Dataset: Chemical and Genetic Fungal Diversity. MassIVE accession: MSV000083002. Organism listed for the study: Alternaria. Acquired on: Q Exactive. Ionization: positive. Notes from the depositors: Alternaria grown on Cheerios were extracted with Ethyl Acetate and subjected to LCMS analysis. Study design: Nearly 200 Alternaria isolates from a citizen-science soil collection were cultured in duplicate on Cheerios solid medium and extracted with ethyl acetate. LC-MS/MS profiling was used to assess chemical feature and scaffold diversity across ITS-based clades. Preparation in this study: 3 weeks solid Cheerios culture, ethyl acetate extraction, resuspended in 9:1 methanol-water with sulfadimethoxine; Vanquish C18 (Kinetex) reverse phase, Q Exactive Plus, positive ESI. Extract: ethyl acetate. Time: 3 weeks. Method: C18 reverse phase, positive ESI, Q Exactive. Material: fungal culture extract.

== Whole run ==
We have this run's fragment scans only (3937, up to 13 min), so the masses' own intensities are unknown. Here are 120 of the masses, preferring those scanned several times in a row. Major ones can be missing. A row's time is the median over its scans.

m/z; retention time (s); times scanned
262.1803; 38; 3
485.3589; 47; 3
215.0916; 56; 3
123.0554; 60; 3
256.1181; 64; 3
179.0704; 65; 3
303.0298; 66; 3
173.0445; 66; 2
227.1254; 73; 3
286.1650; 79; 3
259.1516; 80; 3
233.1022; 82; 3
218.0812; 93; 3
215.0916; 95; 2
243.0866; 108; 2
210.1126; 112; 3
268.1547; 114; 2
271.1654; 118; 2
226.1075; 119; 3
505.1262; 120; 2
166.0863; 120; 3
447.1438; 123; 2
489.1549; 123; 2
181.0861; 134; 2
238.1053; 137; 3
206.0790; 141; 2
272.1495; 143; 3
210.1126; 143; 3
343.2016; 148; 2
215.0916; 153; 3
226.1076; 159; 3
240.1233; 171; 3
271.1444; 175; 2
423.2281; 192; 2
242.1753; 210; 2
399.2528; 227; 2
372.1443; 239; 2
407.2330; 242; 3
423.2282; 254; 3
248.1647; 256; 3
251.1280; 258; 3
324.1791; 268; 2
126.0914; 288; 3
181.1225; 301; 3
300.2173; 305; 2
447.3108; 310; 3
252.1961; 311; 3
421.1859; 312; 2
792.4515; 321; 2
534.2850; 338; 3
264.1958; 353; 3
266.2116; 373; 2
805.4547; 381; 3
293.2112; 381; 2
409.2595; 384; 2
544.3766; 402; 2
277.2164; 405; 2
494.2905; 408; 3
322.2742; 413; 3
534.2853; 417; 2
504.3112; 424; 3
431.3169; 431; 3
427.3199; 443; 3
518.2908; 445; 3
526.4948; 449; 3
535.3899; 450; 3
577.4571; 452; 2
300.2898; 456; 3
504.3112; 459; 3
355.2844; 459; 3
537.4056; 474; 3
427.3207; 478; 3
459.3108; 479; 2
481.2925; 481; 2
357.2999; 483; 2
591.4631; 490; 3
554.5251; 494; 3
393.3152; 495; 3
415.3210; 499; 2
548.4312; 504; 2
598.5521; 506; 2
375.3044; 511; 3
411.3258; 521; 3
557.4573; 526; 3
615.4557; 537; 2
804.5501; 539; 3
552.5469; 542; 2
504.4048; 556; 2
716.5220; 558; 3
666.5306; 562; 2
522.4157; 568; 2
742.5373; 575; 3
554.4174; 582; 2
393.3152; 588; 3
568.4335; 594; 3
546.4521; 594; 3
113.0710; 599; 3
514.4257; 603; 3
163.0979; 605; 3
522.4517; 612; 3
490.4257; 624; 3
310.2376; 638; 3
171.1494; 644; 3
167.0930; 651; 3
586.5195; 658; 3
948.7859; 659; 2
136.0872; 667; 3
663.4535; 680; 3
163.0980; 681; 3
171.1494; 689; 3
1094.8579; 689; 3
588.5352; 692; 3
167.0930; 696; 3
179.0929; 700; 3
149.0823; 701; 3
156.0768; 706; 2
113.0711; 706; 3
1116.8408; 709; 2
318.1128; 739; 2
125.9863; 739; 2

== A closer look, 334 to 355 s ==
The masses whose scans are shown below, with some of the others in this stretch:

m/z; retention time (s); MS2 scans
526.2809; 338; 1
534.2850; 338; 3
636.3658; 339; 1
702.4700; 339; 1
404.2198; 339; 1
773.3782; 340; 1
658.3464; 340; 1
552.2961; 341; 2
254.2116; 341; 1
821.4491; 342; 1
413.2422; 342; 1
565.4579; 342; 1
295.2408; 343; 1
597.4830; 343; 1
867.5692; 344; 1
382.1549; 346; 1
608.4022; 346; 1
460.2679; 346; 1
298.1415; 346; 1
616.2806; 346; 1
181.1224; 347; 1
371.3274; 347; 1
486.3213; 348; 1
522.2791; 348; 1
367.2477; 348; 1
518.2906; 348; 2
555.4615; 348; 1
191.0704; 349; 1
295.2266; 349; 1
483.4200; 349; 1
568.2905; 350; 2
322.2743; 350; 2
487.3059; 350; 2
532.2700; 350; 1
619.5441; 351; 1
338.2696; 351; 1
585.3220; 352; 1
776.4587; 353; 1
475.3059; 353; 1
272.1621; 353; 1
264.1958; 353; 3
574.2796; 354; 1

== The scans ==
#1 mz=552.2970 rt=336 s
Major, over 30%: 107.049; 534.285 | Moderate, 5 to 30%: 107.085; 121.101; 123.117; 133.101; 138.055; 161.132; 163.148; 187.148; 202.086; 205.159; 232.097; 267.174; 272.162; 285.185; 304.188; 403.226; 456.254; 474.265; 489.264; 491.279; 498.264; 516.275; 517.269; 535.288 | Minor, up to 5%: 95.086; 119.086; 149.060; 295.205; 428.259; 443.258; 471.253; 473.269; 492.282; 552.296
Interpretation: Tentative composition C32H42NO7+. Another ion of the same compound would help confirm this. (p = 0.64).
Fragment ions: m/z 95.086 C7H11+; m/z 107.049 C7H7O+; m/z 107.085 C8H11+; m/z 119.086 C9H11+; m/z 121.101 C9H13+; m/z 123.117 C9H15+; m/z 133.101 C10H13+; m/z 138.055 C7H8NO2+; m/z 149.060 C9H9O2+; m/z 161.132 C12H17+; m/z 163.148 C12H19+; m/z 187.148 C14H19+; m/z 202.086 C12H12NO2+; m/z 205.159 C14H21O+; m/z 232.097 C13H14NO3+; m/z 267.174 C19H23O+; m/z 285.185 C19H25O2+; m/z 295.205 C21H27O+; m/z 403.226 C27H31O3+; m/z 428.259 C29H34NO2+; m/z 456.254 C30H34NO3+; m/z 471.253 C31H35O4+; m/z 473.269 C31H37O4+ (CH5NO3 lost); m/z 474.265 C30H36NO4+ (C2H6O3 lost); m/z 489.264 C31H37O5+ (CH5NO2 lost); m/z 491.279 C31H39O5+ (CH3NO2 lost); m/z 498.264 C32H36NO4+ (3 H2O lost); m/z 516.275 C32H38NO5+ (2 H2O lost); m/z 534.285 C32H40NO6+ (H2O lost); m/z 552.296 precursor

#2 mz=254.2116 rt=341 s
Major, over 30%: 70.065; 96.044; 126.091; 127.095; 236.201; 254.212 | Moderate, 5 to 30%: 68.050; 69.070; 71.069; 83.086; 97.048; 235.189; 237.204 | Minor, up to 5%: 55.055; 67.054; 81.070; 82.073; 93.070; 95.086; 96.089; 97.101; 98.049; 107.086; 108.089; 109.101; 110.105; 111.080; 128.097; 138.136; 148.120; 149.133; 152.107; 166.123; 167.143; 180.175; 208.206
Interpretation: Ion formula C15H28NO2+; adduct and structure open. (p = 1.00).
Fragment ions: m/z 68.050 C4H6N+; m/z 69.070 C5H9+; m/z 70.065 C4H8N+; m/z 83.086 C6H11+; m/z 96.044 C5H6NO+; m/z 109.101 C8H13+; m/z 126.091 C7H12NO+; m/z 236.201 C15H26NO+ (H2O lost); m/z 254.212 precursor

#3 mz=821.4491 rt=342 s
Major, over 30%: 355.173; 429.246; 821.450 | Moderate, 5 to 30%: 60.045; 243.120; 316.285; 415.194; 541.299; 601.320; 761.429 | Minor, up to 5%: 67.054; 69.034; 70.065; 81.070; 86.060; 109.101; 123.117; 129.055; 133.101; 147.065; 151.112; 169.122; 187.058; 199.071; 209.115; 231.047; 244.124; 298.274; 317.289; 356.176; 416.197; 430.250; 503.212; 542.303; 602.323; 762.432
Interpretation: Precursor loses C2H4O2 to 761.429. By mass alone: 169.122 C10H17O2+, 151.112 C10H15O+, 133.101 C10H13+, 129.055 C6H9O3+, 123.117 C9H15+, 109.101 C8H13+, 86.060 C4H8NO+, 81.070 C6H9+, 70.065 C4H8N+, 69.034 C4H5O+, 60.045 C2H6NO+. No formula scored well. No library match.

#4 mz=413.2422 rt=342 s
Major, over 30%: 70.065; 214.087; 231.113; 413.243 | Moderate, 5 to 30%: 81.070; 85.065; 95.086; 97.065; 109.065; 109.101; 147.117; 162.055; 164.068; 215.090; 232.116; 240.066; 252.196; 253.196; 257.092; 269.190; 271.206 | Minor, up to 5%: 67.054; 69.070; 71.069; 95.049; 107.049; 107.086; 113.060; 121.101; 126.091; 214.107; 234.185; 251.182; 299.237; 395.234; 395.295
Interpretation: By mass alone: 147.117 C11H15+, 109.101 C8H13+, 109.065 C7H9O+, 97.065 C6H9O+, 95.086 C7H11+, 85.065 C5H9O+, 81.070 C6H9+, 70.065 C4H8N+. Formula candidates: C24H33N2O4+, score 0.44. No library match.

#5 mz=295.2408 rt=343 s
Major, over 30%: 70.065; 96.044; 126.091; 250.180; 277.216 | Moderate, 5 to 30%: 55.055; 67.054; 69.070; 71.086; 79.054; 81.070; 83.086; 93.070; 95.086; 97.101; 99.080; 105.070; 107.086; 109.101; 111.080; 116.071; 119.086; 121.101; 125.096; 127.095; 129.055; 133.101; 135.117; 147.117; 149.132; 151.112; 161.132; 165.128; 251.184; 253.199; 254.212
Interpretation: By mass alone: 161.132 C12H17+, 149.132 C11H17+, 147.117 C11H15+, 135.117 C10H15+, 133.101 C10H13+, 121.101 C9H13+, 119.086 C9H11+, 109.101 C8H13+, 107.086 C8H11+, 105.070 C8H9+, 97.101 C7H13+, 95.086 C7H11+, 93.070 C7H9+, 83.086 C6H11+, 81.070 C6H9+, 79.054 C6H7+, 71.086 C5H11+, 70.065 C4H8N+, 69.070 C5H9+, 67.054 C5H7+, 55.055 C4H7+. No formula scored well. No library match.

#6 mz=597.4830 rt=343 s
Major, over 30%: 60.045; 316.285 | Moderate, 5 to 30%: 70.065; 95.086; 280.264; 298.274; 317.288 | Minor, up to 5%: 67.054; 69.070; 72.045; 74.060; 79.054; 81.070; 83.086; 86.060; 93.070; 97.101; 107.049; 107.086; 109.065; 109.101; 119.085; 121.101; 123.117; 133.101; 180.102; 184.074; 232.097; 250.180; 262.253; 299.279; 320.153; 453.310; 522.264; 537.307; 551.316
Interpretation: By mass alone: 95.086 C7H11+, 70.065 C4H8N+, 60.045 C2H6NO+. Formula candidates: C34H65N2O6+, score 0.32. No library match.

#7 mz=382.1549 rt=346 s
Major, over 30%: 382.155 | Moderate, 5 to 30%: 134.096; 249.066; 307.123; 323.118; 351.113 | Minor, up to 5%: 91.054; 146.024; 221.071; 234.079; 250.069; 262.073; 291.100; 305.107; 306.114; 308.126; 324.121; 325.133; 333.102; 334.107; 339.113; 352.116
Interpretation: [M+H]+ of C24H19N3O2. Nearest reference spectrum Benzomalvin-A, CN1C(=O)c2ccccc2-n2c(nc3ccccc3c2=O)C1Cc1ccccc1; the fit is partial, so an isomer is as likely.
Fragment ions: m/z 134.096 C9H12N+; m/z 221.071 C14H9N2O+; m/z 234.079 C15H10N2O+•; m/z 249.066 C15H9N2O2+; m/z 291.100 C17H13N3O2+•; m/z 305.107 C22H13N2+ (C2H7NO2 lost); m/z 307.123 C22H15N2+ (C2H5NO2 lost); m/z 323.118 C22H15N2O+ (C2H5NO lost); m/z 333.102 C23H13N2O+; m/z 351.113 C23H15N2O2+ (CH5N lost); m/z 382.155 precursor

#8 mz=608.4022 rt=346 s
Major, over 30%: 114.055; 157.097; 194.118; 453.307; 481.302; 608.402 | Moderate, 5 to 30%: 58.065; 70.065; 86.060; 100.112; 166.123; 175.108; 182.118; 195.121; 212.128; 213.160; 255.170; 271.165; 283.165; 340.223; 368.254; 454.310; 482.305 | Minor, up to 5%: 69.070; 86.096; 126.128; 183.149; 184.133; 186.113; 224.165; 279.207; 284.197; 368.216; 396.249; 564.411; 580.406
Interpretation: Likely formula C31H53N5O7 ([M+H]+, ion C31H54N5O7+). (p = 1.00). Class: Peptidomimetics.
Structure candidates for C31H53N5O7 [M+H]+, most likely first: CCC(C)C1NC(=O)C2CCCN2C(=O)C(C(C)CC)OC(=O)CCNC(=O)C(C)N(C)C(=O)C(C(C)CC)N(C)C1=O 0.07; CCC(C)C1N=C(O)C2CCCN2C(=O)C(CC(C)C)OC(=O)CCN=C(O)C(C)N(C)C(=O)C(C(C)CC)N(C)C1=O 0.06; something else 0.87
Fragment ions: m/z 58.065 C3H8N+; m/z 70.065 C4H8N+; m/z 86.060 C4H8NO+; m/z 86.096 C5H12N+; m/z 100.112 C6H14N+; m/z 114.055 C5H8NO2+; m/z 157.097 C7H13N2O2+; m/z 166.123 C10H16NO+; m/z 175.108 C7H15N2O3+; m/z 182.118 C10H16NO2+; m/z 184.133 C10H18NO2+; m/z 186.113 C9H16NO3+; m/z 194.118 C11H16NO2+; m/z 212.128 C11H18NO3+; m/z 213.160 C11H21N2O2+; m/z 224.165 C13H22NO2+; m/z 255.170 C13H23N2O3+; m/z 271.165 C13H23N2O4+; m/z 279.207 C16H27N2O2+; m/z 283.165 C14H23N2O4+; m/z 340.223 C17H30N3O4+; m/z 368.254 C19H34N3O4+; m/z 453.307 C23H41N4O5+; m/z 481.302 C24H41N4O6+; m/z 608.402 precursor

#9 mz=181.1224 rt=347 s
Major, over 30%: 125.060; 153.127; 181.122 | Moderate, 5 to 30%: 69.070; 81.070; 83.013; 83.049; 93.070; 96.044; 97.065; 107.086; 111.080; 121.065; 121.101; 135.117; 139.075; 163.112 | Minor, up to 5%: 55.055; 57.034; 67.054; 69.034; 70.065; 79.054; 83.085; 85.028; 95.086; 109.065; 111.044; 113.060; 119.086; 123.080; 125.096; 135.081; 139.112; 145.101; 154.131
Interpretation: The ion is best explained as C11H17O2+.
Fragment ions: m/z 55.055 C4H7+; m/z 57.034 C3H5O+; m/z 67.054 C5H7+; m/z 69.034 C4H5O+; m/z 69.070 C5H9+; m/z 79.054 C6H7+; m/z 81.070 C6H9+; m/z 83.013 C4H3O2+ (C7H14 lost); m/z 83.049 C5H7O+ (C6H10O lost); m/z 83.085 C6H11+ (C5H6O2 lost); m/z 85.028 C4H5O2+ (C7H12 lost); m/z 93.070 C7H9+ (C4H8O2 lost); m/z 95.086 C7H11+ (C4H6O2 lost); m/z 97.065 C6H9O+ (C5H8O lost); m/z 107.086 C8H11+ (C3H6O2 lost); m/z 109.065 C7H9O+ (C4H8O lost); m/z 111.044 C6H7O2+ (C5H10 lost); m/z 111.080 C7H11O+ (C4H6O lost); m/z 113.060 C6H9O2+ (C5H8 lost); m/z 119.086 C9H11+ (C2H6O2 lost); m/z 121.065 C8H9O+ (C3H8O lost); m/z 121.101 C9H13+ (C2H4O2 lost); m/z 123.080 C8H11O+ (C3H6O lost); m/z 125.060 C7H9O2+ (C4H8 lost); m/z 125.096 C8H13O+ (C3H4O lost); m/z 135.081 C9H11O+ (C2H6O lost); m/z 135.117 C10H15+ (CH2O2 lost); m/z 139.075 C8H11O2+ (C3H6 lost); m/z 139.112 C9H15O+ (C2H2O lost); m/z 145.101 C11H13+ (2 H2O lost); m/z 153.127 C10H17O+ (CO lost); m/z 163.112 C11H15O+ (H2O lost); m/z 181.122 precursor

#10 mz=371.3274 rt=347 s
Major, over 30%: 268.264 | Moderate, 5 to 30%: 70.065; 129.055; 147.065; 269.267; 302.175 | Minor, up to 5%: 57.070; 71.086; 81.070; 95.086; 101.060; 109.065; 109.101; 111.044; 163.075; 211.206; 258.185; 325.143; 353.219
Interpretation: Ion formula C21H43N2O3+; adduct and structure open. (p = 1.00).
Fragment ions: m/z 70.065 C4H8N+; m/z 109.065 C7H9O+; m/z 129.055 C6H9O3+; m/z 268.264 C17H34NO+

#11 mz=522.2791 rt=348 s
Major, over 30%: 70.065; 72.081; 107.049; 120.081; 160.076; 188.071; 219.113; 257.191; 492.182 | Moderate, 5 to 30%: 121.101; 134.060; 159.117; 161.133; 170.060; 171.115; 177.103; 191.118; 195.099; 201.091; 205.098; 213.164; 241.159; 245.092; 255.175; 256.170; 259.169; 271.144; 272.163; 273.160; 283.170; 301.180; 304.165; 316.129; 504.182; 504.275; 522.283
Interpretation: By mass alone: 161.133 C12H17+, 159.117 C12H15+, 121.101 C9H13+, 120.081 C8H10N+, 107.049 C7H7O+, 72.081 C4H10N+, 70.065 C4H8N+. Formula candidates: C24H41N3NaO8+, score 0.16. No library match.

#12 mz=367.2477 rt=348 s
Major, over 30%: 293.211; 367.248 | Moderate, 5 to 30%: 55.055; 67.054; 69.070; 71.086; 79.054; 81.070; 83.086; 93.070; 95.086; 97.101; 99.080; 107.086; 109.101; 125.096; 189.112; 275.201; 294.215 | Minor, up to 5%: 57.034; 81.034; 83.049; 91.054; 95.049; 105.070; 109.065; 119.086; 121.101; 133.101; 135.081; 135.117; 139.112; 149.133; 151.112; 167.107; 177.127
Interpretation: Ion formula C21H35O5+; adduct and structure open. (p = 0.96).
Fragment ions: m/z 55.055 C4H7+; m/z 57.034 C3H5O+; m/z 67.054 C5H7+; m/z 69.070 C5H9+; m/z 71.086 C5H11+; m/z 79.054 C6H7+; m/z 81.070 C6H9+; m/z 83.086 C6H11+; m/z 93.070 C7H9+; m/z 95.086 C7H11+; m/z 97.101 C7H13+; m/z 99.080 C6H11O+; m/z 107.086 C8H11+; m/z 109.101 C8H13+; m/z 125.096 C8H13O+; m/z 167.107 C10H15O2+; m/z 189.112 C9H17O4+; m/z 275.201 C18H27O2+ (C3H8O3 lost); m/z 293.211 C18H29O3+ (C3H6O2 lost); m/z 367.248 precursor

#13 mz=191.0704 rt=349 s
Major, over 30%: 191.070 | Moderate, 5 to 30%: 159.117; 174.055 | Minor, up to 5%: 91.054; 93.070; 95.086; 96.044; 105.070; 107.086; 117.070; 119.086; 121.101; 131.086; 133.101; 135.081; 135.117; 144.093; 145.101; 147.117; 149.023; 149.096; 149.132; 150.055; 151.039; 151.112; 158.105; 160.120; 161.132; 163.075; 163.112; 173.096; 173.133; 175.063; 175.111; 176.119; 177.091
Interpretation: Tentative composition C11H11O3+. This scan alone may not settle the call.

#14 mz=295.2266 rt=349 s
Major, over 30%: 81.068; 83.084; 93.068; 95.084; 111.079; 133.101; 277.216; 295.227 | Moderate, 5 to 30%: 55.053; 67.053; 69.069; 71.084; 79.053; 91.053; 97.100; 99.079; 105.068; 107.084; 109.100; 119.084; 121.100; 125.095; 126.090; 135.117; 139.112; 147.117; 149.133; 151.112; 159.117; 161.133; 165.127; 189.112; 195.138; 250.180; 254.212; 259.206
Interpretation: Precursor loses H2O to 277.216, 2 H2O to 259.206. By mass alone: 165.127 C11H17O+, 161.133 C12H17+, 151.112 C10H15O+, 149.133 C11H17+, 147.117 C11H15+, 139.112 C9H15O+, 135.117 C10H15+, 133.101 C10H13+. No formula scored well. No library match.

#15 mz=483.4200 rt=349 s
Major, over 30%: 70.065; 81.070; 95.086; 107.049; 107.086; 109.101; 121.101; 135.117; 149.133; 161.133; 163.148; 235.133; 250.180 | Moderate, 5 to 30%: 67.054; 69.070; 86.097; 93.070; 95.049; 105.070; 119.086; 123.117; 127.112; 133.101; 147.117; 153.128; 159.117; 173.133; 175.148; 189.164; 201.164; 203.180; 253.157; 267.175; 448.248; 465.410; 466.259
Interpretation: Precursor loses H2O to 465.410. By mass alone: 173.133 C13H17+, 163.148 C12H19+, 161.133 C12H17+, 159.117 C12H15+, 153.128 C10H17O+, 149.133 C11H17+, 147.117 C11H15+, 135.117 C10H15+, 133.101 C10H13+, 127.112 C8H15O+, 123.117 C9H15+, 121.101 C9H13+, 119.086 C9H11+, 109.101 C8H13+, 107.086 C8H11+, 107.049 C7H7O+, 105.070 C8H9+, 95.086 C7H11+, 95.049 C6H7O+, 93.070 C7H9+, 86.097 C5H12N+, 81.070 C6H9+, 70.065 C4H8N+, 69.070 C5H9+, 67.054 C5H7+. No formula scored well. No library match.

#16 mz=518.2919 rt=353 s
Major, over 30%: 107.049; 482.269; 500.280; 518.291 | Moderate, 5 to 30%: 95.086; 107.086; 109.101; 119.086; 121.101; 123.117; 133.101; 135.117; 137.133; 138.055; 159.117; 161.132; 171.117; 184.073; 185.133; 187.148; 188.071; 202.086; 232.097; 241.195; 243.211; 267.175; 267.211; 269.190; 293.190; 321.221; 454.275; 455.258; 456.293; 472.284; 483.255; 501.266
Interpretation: Likely formula C32H39NO5 ([M+H]+, ion C32H40NO5+). (p = 0.85).
Structure candidates for C32H39NO5 [M+H]+, most likely first: C=CC1(C)C=C(C)C2C3C(Oc4ccc(cc4)CC4(O)NC(=O)C5(OC45)C(=O)C31)C1C(C)CC(C)CC21C 0.15; something else 0.85
Fragment ions: m/z 95.086 C7H11+; m/z 107.049 C7H7O+; m/z 107.086 C8H11+; m/z 109.101 C8H13+; m/z 119.086 C9H11+; m/z 121.101 C9H13+; m/z 123.117 C9H15+; m/z 133.101 C10H13+; m/z 135.117 C10H15+; m/z 137.133 C10H17+; m/z 138.055 C7H8NO2+; m/z 159.117 C12H15+; m/z 161.132 C12H17+; m/z 171.117 C13H15+; m/z 185.133 C14H17+; m/z 187.148 C14H19+; m/z 188.071 C11H10NO2+; m/z 202.086 C12H12NO2+; m/z 232.097 C13H14NO3+; m/z 241.195 C18H25+; m/z 243.211 C18H27+; m/z 267.175 C19H23O+; m/z 267.211 C20H27+; m/z 269.190 C19H25O+; m/z 293.190 C21H25O+; m/z 321.221 C23H29O+; m/z 454.275 C31H36NO2+ (CH2O2 + H2O lost); m/z 455.258 C31H35O3+ (CH5NO2 lost); m/z 472.284 C31H38NO3+ (CH2O2 lost); m/z 482.269 C32H36NO3+ (2 H2O lost); m/z 483.255 C32H35O4+ (H2O + NH3 lost); m/z 500.280 C32H38NO4+ (H2O lost); m/z 518.291 precursor

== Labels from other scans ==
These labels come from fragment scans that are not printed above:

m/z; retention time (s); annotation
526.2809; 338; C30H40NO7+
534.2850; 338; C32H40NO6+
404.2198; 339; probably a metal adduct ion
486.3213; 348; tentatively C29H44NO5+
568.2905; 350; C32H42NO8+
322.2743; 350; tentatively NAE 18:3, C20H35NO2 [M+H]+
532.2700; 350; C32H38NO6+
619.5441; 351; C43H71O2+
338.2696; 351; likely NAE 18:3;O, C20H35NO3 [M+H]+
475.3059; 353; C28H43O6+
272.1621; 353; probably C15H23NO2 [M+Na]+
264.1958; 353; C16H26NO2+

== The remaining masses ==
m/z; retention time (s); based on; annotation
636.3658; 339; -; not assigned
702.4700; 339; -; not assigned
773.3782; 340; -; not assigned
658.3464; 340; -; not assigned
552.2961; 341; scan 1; tentatively C32H42NO7+
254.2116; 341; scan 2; C15H28NO2+
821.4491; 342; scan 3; not assigned
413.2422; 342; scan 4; not assigned
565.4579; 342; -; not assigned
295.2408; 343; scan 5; not assigned
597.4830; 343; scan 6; not assigned
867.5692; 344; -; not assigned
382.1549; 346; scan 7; tentatively Benzomalvin-A or an isomer, C24H19N3O2 [M+H]+
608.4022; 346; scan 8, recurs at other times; probably C31H53N5O7 [M+H]+ (perhaps background, or a peak's tail)
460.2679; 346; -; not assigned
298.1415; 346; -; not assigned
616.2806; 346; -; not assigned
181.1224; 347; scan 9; C11H17O2+
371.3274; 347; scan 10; C21H43N2O3+
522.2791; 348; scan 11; not assigned
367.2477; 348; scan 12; C21H35O5+
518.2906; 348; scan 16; probably C32H39NO5 [M+H]+
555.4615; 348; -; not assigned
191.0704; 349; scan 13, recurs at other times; tentatively C11H11O3+ (perhaps background, or a peak's tail)
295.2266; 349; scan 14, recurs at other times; not assigned (perhaps background, or a peak's tail)
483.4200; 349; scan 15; not assigned
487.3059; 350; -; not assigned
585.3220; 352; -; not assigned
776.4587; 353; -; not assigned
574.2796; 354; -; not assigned